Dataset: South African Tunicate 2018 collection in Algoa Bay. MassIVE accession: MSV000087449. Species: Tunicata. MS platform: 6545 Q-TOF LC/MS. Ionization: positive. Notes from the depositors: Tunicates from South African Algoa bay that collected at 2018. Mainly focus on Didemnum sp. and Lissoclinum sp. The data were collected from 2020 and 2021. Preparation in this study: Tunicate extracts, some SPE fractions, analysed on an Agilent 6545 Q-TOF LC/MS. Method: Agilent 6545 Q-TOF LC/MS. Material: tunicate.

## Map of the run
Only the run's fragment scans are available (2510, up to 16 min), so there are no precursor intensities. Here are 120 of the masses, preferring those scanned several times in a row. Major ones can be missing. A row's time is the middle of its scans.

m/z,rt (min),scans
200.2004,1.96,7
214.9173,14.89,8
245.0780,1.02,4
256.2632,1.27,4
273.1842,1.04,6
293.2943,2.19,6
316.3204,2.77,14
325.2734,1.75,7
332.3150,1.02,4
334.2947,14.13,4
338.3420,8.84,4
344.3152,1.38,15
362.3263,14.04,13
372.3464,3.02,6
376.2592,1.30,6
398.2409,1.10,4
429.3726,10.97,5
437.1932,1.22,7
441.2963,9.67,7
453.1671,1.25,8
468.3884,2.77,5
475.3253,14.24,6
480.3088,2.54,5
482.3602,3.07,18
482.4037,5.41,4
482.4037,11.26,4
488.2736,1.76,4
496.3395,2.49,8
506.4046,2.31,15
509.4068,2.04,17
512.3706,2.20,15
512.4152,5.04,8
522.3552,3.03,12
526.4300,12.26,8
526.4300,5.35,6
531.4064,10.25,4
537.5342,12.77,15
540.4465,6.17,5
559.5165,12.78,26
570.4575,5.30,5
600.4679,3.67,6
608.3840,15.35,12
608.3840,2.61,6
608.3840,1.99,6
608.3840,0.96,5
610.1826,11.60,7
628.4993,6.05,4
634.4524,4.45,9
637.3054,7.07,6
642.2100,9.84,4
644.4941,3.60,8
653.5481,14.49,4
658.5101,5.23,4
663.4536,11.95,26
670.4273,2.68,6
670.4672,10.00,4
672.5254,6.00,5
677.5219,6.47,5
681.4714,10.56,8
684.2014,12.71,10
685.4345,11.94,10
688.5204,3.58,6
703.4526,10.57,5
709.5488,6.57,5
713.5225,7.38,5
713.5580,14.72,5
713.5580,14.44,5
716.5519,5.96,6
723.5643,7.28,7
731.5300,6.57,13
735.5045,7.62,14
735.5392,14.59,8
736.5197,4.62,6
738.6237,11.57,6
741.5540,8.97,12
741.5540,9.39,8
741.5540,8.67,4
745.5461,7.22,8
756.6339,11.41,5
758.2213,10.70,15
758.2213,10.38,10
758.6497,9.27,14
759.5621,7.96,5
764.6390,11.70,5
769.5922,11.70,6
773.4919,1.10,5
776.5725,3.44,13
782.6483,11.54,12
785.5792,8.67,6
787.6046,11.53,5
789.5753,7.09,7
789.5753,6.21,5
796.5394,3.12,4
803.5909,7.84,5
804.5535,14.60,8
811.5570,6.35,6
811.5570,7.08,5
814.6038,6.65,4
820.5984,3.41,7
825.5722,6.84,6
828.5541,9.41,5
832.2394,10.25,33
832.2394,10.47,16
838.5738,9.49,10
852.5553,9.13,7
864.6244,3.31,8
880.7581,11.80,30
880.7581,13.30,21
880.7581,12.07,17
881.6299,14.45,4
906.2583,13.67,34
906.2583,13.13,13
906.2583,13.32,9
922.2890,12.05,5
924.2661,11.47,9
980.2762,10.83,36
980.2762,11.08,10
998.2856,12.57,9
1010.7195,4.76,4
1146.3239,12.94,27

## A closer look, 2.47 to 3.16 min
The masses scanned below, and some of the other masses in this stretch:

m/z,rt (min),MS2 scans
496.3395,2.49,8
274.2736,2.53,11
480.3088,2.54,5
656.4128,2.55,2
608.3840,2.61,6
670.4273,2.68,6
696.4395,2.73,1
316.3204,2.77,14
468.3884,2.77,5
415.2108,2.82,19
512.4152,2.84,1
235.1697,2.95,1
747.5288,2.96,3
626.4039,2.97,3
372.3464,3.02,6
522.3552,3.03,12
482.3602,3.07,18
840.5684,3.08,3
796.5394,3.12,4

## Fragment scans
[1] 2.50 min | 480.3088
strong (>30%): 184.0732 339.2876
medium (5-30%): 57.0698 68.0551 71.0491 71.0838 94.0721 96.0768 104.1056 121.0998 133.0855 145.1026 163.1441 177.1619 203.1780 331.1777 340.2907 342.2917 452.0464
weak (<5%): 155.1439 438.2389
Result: Ion formula C23H47NO7P+; adduct and structure open. (p = 0.99). Likely class: Glycerophospholipids.
Peak assignments:
  m/z 339.2876 C21H39O3+
  m/z 155.1439 C10H19O+
  m/z 133.0855 C6H13O3+
  m/z 71.0491 C4H7O+
  m/z 57.0698 C4H9+

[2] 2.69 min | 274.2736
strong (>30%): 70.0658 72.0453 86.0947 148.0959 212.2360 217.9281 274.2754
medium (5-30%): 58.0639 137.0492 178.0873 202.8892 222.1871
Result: Ion formula C16H36NO2+; adduct and structure open.

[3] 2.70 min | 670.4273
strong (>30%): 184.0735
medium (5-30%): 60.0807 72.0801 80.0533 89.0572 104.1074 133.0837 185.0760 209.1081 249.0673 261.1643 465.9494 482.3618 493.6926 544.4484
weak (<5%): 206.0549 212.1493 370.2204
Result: Fragments with one fitting formula: 104.1074 C5H14NO+, 72.0801 C4H10N+, 60.0807 C3H10N+.

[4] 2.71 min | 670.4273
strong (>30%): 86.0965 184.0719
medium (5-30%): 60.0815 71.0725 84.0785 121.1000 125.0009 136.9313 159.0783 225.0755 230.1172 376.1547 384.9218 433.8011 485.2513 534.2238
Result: Fragments with one fitting formula: 86.0965 C5H12N+, 60.0815 C3H10N+.

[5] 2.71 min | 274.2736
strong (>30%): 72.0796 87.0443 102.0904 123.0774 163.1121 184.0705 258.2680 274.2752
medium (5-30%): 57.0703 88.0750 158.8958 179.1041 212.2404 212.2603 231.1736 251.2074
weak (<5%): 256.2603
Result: Fragments with one fitting formula: 88.0750 C4H10NO+, 57.0703 C4H9+.

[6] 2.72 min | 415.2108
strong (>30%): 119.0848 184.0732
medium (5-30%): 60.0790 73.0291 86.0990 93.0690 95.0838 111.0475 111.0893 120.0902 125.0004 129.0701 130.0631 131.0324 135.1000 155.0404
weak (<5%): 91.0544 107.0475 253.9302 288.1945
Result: Fragments with one fitting formula: 129.0701 C10H9+, 119.0848 C9H11+, 93.0690 C7H9+, 73.0291 C3H5O2+.

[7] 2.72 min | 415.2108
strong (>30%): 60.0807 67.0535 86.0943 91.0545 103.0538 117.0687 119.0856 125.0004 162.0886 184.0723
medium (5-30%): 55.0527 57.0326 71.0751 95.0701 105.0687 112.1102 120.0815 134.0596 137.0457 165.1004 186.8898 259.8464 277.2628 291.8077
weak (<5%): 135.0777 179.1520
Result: Fragments with one fitting formula: 120.0815 C8H10N+, 119.0856 C9H11+, 103.0538 C8H7+, 91.0545 C7H7+, 67.0535 C5H7+, 60.0807 C3H10N+, 57.0326 C3H5O+.

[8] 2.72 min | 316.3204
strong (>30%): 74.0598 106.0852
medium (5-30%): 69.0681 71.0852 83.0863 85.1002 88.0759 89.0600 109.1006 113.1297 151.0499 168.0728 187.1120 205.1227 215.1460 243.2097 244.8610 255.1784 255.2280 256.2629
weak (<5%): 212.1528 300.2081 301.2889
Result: Best ion formula, uncertain: C19H42NO2+. (p = 0.66).
Peak assignments:
  m/z 256.2629 C16H34NO+
  m/z 109.1006 C8H13+
  m/z 88.0759 C4H10NO+
  m/z 85.1002 C6H13+
  m/z 83.0863 C6H11+
  m/z 74.0598 C3H8NO+
  m/z 71.0852 C5H11+

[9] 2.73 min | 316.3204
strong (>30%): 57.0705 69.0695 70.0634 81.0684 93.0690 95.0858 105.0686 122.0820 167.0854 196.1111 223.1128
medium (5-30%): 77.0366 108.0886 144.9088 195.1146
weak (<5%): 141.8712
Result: Best ion formula, uncertain: C19H42NO2+. A better scan would help confirm this.

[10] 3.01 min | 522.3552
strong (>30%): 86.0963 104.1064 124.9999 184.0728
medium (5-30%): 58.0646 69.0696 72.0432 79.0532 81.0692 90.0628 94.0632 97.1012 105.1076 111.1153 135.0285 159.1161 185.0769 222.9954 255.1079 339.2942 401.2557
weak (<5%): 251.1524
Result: lysophosphatidylcholine; LPC 18:1; C26H52NO7P; [M+H]+.
Peak assignments:
  m/z 159.1161 C12H15+
  m/z 124.9999 C2H6O4P+
  m/z 104.1064 C5H14NO+
  m/z 97.1012 C7H13+
  m/z 86.0963 C5H12N+
  m/z 81.0692 C6H9+
  m/z 79.0532 C6H7+
  m/z 69.0696 C5H9+
  m/z 58.0646 C3H8N+

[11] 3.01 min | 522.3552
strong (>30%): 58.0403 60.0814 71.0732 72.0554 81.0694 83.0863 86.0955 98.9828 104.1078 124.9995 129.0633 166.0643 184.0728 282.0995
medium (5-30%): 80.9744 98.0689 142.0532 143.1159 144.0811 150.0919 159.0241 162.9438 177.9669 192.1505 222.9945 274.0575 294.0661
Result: LPC 18:1, C26H52NO7P, [M+H]+; lysophosphatidylcholine by its class-specific fragments. Double-bond position and branching are not determined.
Peak assignments:
  m/z 177.9669 C4H3O6P+•
  m/z 166.0643 C12H8N+
  m/z 150.0919 C9H12NO+
  m/z 144.0811 C10H10N+
  m/z 124.9995 C2H6O4P+
  m/z 104.1078 C5H14NO+
  m/z 86.0955 C5H12N+
  m/z 83.0863 C6H11+
  m/z 81.0694 C6H9+
  m/z 80.9744 H2O3P+
  m/z 60.0814 C3H10N+

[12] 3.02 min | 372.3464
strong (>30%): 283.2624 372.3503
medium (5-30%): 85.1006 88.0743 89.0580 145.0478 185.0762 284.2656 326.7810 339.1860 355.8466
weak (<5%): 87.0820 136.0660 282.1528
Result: Best ion formula, uncertain: C22H46NO3+. (p = 0.81).
Peak assignments:
  m/z 372.3503 precursor
  m/z 283.2624 C18H35O2+
  m/z 85.1006 C6H13+

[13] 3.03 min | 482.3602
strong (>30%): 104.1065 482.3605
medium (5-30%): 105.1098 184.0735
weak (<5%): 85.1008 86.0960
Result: LPC O-16:0, C24H52NO6P, [M+H]+ (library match). Ambiguous: PC O-16:0 fits too. Compound class: ether lysophosphatidylcholine.
Peak assignments:
  m/z 482.3605 precursor
  m/z 104.1065 C5H14NO+
  m/z 86.0960 C5H12N+

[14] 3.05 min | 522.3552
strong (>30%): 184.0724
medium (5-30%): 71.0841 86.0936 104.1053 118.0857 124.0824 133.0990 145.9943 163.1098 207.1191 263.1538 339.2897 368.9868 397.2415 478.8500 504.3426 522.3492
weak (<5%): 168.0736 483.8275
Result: Ion formula C26H53NO7P+; adduct and structure open. (p = 1.00). Likely class: Glycerophospholipids.
Peak assignments:
  m/z 522.3492 precursor
  m/z 504.3426 C26H51NO6P+
  m/z 339.2897 C21H39O3+
  m/z 118.0857 C5H12NO2+

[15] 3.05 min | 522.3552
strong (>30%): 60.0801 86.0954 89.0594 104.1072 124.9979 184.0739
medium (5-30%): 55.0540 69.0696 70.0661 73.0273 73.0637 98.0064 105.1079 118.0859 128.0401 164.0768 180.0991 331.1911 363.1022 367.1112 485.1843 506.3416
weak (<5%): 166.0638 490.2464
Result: LPC 18:1, C26H52NO7P, [M+H]+; lysophosphatidylcholine by its class-specific fragments.
Peak assignments:
  m/z 118.0859 C5H12NO2+
  m/z 104.1072 C5H14NO+
  m/z 86.0954 C5H12N+
  m/z 70.0661 C4H8N+
  m/z 69.0696 C5H9+
  m/z 60.0801 C3H10N+
  m/z 55.0540 C4H7+

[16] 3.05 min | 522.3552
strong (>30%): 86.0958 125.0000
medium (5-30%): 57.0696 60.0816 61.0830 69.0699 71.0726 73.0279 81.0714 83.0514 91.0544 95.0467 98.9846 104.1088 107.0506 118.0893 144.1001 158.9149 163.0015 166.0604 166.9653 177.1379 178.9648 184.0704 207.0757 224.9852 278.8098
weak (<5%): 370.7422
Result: Ion formula C26H53NO7P+; adduct and structure open. (p = 0.99). Likely class: Glycerophospholipids.
Peak assignments:
  m/z 125.0000 C2H6O4P+
  m/z 98.9846 H4O4P+
  m/z 91.0544 C7H7+
  m/z 86.0958 C5H12N+
  m/z 73.0279 C3H5O2+
  m/z 69.0699 C5H9+
  m/z 60.0816 C3H10N+
  m/z 57.0696 C4H9+

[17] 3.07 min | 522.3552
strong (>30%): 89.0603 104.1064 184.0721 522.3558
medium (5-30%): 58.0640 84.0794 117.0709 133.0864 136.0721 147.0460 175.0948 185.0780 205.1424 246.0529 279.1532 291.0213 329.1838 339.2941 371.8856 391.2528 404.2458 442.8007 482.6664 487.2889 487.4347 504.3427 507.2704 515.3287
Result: Level 3: LPC 18:1 | C26H52NO7P | [M+H]+.
Peak assignments:
  m/z 522.3558 precursor
  m/z 504.3427 C26H51NO6P+
  m/z 246.0529 C9H13NO5P+
  m/z 205.1424 C10H21O4+
  m/z 104.1064 C5H14NO+

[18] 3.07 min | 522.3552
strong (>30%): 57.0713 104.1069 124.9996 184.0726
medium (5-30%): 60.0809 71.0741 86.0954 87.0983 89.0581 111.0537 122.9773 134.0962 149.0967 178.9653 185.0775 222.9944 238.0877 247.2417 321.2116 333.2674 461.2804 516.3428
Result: [M+H]+ of LPC 18:1, C26H52NO7P (rule-based lipid annotation).
Peak assignments:
  m/z 247.2417 C18H31+
  m/z 149.0967 C10H13O+
  m/z 134.0962 C9H12N+
  m/z 124.9996 C2H6O4P+
  m/z 104.1069 C5H14NO+
  m/z 86.0954 C5H12N+
  m/z 60.0809 C3H10N+

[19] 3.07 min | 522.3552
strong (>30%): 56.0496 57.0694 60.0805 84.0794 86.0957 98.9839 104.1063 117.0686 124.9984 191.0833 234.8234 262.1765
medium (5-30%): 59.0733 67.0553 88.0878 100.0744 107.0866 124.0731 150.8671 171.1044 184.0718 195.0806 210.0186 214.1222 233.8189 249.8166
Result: Ion formula C26H53NO7P+; adduct and structure open. (p = 1.00). Likely class: Glycerophospholipids.
Peak assignments:
  m/z 214.1222 C14H16NO+
  m/z 195.0806 C14H11O+
  m/z 191.0833 C8H16O3P+
  m/z 104.1063 C5H14NO+
  m/z 98.9839 H4O4P+
  m/z 86.0957 C5H12N+
  m/z 60.0805 C3H10N+
  m/z 57.0694 C4H9+
  m/z 56.0496 C3H6N+

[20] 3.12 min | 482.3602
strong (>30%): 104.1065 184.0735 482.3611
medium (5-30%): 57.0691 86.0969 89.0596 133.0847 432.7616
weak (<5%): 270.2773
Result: C24H52NO6P, [M+H]+: LPC O-16:0 or an isomer (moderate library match). The spectrum gives chain length, not branching or attachment site. Compound class: ether lysophosphatidylcholine.
Peak assignments:
  m/z 482.3611 precursor
  m/z 104.1065 C5H14NO+
  m/z 86.0969 C5H12N+
  m/z 57.0691 C4H9+

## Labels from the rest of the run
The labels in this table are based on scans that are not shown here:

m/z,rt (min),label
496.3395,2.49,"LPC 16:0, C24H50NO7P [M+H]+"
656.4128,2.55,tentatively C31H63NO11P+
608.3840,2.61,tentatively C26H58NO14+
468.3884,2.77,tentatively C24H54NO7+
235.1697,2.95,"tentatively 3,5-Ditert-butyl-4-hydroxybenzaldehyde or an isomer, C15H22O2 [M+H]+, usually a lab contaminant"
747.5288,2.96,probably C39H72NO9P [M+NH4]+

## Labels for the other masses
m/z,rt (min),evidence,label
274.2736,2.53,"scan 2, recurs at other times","probably C16H36NO2+ (perhaps background, or a peak's tail)"
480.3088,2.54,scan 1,C23H47NO7P+
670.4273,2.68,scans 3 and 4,unassigned
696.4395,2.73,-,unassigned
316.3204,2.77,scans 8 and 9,tentatively C19H42NO2+
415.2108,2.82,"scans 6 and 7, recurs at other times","unassigned (perhaps background, or a peak's tail)"
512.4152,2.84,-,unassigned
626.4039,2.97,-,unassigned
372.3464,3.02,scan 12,tentatively C22H46NO3+
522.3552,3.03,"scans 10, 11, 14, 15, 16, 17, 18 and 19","LPC 18:1, C26H52NO7P [M+H]+"
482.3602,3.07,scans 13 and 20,"putatively LPC O-16:0 or an isomer, C24H52NO6P [M+H]+"
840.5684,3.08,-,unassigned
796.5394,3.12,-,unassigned